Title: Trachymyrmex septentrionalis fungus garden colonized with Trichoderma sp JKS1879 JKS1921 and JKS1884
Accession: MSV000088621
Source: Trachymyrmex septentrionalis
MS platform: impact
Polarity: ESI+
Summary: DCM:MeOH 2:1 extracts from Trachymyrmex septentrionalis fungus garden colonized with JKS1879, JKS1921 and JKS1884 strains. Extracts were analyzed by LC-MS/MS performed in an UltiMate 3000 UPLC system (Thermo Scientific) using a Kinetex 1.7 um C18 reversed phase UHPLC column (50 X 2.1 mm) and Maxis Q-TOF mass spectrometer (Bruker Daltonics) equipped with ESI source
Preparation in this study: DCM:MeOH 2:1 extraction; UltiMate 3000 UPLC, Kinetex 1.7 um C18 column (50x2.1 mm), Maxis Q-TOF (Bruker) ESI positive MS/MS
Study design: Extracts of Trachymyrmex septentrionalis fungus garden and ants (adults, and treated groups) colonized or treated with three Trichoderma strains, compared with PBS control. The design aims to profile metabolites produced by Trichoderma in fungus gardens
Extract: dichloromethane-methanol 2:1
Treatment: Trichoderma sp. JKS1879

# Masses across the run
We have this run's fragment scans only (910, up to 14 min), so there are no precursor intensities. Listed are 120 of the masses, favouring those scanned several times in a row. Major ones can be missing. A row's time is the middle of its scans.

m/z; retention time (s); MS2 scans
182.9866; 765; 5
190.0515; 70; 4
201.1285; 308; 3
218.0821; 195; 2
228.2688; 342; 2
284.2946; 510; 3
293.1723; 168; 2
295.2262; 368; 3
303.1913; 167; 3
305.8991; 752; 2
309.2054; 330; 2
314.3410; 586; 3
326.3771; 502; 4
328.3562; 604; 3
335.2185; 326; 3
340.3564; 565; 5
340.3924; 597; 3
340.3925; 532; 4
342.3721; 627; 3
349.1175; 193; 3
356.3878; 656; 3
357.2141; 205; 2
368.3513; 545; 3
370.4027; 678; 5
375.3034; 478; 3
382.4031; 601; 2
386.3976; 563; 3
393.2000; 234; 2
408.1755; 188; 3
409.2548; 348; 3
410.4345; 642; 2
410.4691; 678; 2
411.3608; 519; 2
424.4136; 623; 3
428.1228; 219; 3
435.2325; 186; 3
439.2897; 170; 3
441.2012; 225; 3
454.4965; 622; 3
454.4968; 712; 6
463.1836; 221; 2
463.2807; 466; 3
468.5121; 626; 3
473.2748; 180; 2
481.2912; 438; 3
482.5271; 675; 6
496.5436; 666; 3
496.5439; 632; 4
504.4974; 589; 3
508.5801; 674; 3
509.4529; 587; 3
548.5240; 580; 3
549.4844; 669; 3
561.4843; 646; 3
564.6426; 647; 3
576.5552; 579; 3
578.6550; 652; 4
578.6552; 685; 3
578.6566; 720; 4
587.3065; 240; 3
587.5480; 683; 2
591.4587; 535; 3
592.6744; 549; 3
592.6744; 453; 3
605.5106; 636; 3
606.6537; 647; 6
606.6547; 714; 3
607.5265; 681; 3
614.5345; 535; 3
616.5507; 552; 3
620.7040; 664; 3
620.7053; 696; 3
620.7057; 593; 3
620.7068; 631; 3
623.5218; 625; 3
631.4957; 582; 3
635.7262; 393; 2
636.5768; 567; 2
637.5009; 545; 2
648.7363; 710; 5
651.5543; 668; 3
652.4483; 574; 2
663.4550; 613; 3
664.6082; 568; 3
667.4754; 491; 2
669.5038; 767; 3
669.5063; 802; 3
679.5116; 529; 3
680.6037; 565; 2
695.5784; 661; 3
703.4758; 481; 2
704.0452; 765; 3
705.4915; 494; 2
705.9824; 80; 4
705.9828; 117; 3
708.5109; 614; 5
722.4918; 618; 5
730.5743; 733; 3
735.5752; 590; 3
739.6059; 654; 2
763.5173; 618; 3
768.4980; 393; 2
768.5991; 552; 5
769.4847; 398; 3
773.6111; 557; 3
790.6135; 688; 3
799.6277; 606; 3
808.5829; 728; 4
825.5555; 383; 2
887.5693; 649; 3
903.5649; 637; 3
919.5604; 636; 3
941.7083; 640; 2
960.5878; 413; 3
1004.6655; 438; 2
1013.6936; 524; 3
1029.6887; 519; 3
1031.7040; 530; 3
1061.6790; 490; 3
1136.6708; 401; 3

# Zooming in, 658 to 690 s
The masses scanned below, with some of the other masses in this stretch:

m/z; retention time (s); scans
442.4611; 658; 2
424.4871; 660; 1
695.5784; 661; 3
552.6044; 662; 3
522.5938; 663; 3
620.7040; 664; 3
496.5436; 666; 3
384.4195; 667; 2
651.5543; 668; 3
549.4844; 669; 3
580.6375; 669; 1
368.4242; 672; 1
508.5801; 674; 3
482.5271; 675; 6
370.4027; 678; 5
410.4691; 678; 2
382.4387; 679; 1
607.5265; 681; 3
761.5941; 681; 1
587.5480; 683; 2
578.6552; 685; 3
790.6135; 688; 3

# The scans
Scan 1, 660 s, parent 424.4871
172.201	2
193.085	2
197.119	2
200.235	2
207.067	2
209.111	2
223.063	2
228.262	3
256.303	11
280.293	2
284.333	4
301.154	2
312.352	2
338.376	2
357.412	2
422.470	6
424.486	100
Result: Ion formula C29H62N+; adduct and structure open.

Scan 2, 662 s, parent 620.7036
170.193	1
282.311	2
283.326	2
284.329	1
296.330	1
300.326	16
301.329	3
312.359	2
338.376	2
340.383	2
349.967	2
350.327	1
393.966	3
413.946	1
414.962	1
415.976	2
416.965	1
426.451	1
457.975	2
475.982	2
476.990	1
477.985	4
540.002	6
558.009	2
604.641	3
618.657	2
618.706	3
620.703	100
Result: Reads as inorganic or metal-containing ion. A better scan would help confirm this. Confidence 0.77.

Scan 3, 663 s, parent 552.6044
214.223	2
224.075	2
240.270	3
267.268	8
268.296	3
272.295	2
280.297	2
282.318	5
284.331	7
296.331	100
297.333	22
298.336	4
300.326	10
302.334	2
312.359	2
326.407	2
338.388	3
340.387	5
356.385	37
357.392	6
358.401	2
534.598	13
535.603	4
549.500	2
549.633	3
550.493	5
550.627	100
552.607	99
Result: Losses from the precursor: H2O to 534.598. Best ion formula, uncertain: C37H78NO+.

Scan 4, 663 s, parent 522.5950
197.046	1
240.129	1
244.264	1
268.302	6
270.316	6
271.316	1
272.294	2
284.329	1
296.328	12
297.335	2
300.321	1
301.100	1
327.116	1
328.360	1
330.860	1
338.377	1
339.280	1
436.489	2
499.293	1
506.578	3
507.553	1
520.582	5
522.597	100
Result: Best ion formula, uncertain: C36H76N+. A better scan would help confirm this.

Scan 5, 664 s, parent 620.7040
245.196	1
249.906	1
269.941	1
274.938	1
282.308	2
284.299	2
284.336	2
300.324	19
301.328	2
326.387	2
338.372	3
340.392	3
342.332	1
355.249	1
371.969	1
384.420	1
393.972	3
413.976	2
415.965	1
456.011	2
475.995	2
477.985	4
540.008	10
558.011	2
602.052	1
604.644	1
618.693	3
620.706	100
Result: Reads as inorganic or metal-containing ion. A better scan would help confirm this. Confidence 0.78.

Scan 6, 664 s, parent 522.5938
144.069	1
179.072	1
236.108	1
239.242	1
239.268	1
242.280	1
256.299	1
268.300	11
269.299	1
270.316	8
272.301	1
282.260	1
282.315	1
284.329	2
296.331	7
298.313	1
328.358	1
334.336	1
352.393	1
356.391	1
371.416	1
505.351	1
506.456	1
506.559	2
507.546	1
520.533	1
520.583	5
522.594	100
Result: Ranked ion formulas (unconfirmed): C36H76N+ 0.48.

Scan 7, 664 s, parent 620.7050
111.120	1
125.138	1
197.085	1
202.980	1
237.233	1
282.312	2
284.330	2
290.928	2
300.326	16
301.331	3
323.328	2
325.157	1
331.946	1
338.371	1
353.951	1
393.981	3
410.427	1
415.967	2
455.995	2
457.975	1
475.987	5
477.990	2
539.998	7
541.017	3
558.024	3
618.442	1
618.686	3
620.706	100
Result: Reads as inorganic or metal-containing ion. A better scan would help confirm this. Confidence 0.78.

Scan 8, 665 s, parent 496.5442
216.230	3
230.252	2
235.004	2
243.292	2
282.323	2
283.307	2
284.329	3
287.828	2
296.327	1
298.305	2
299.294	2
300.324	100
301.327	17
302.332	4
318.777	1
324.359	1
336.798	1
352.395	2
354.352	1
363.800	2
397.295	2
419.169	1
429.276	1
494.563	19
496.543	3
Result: Best ion formula, uncertain: C33H70NO+. A better scan would help confirm this.

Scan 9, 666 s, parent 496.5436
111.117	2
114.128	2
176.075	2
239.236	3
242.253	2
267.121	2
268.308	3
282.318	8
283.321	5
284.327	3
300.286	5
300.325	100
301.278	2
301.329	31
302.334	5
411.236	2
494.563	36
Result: Best ion formula, uncertain: C33H70NO+. A better scan would help confirm this. Confidence 0.79.

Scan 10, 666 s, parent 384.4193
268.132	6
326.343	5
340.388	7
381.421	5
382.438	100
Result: Best ion formula, uncertain: C25H54NO+. Much of the strong signal is not assigned to this ion.

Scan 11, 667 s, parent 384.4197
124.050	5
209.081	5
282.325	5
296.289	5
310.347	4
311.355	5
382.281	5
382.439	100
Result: Best ion formula, uncertain: C25H54NO+. Much of the strong signal is not assigned to this ion.

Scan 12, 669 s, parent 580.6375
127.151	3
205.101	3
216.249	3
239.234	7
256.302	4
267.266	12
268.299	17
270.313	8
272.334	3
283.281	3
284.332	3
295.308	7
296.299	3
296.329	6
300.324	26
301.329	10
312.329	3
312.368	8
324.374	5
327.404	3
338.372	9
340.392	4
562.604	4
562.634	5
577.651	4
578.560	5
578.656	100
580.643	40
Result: Best ion formula, uncertain: C39H82NO+. A better scan would help confirm this.

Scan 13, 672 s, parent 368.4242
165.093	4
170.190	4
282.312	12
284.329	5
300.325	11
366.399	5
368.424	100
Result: Best ion formula, uncertain: C25H54N+.

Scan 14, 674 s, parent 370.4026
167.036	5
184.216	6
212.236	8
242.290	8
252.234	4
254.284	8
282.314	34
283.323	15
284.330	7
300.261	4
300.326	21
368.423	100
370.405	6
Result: Ion formula C24H52NO+; adduct and structure open. A better scan would help confirm this. Much of the strong signal is not assigned to this ion.

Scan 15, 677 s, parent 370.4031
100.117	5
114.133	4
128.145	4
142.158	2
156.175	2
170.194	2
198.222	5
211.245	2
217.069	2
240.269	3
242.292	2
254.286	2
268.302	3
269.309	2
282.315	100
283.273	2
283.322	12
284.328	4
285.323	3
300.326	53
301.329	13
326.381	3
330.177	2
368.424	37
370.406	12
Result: Assigned product ions: 300.326 C19H42NO+, 282.315 C19H40N+. Ion formula C24H52NO+; adduct and structure open. Confidence 0.99. Likely class: Organonitrogen compounds.

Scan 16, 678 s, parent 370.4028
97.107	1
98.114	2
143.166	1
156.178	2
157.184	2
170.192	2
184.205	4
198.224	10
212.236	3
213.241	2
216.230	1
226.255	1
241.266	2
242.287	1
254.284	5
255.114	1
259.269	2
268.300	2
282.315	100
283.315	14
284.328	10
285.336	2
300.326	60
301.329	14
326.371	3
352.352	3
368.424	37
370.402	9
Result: Best ion formula, uncertain: C24H52NO+. A better scan would help confirm this.

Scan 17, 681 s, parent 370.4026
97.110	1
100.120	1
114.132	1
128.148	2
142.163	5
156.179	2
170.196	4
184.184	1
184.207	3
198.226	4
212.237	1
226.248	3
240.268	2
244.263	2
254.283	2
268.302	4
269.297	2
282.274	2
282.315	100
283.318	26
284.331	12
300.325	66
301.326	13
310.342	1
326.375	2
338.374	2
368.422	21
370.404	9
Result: Best ion formula, uncertain: C24H52NO+. A better scan would help confirm this.

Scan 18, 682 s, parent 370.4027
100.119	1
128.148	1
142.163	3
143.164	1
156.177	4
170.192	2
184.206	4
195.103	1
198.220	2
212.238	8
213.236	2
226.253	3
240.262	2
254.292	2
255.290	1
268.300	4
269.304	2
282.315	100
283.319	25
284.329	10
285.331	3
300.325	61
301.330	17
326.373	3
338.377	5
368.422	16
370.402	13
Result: Best ion formula, uncertain: C24H52NO+. A better scan would help confirm this.

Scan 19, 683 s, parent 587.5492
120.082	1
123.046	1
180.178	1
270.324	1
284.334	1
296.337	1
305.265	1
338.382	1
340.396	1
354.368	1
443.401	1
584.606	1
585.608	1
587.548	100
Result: Ion formula C36H72N2NaO2+; adduct and structure open. Another ion of the same compound would help confirm this.

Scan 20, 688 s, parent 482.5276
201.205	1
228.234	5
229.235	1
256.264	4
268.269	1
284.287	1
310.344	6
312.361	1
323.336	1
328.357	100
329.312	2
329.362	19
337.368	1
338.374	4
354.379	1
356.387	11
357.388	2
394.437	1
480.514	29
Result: Ranked ion formulas (unconfirmed): C32H68NO+ 0.62. Top candidate: [M+H]+ of C32H67NO. If C32H68NO+: assigned product ions: 328.357 C21H46NO+, 228.234 C14H30NO+.

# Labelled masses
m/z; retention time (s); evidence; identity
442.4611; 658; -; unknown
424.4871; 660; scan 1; probably C29H62N+
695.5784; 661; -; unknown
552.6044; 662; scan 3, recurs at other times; tentatively C37H78NO+ (perhaps background, or a peak's tail)
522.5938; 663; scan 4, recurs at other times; tentatively C36H76N+ (perhaps background, or a peak's tail)
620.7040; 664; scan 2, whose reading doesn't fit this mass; unknown
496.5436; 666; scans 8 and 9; tentatively C33H70NO+
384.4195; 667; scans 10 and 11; tentatively C25H54NO+ (the spectrum may be mixed)
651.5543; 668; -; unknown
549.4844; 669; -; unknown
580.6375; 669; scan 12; tentatively C39H82NO+
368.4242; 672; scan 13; tentatively C25H54N+
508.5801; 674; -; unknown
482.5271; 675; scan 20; unknown
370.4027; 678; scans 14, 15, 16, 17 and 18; probably C24H52NO+ (the spectrum may be mixed)
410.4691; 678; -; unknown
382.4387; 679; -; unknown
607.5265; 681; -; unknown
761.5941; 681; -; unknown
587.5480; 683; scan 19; probably C36H72N2NaO2+
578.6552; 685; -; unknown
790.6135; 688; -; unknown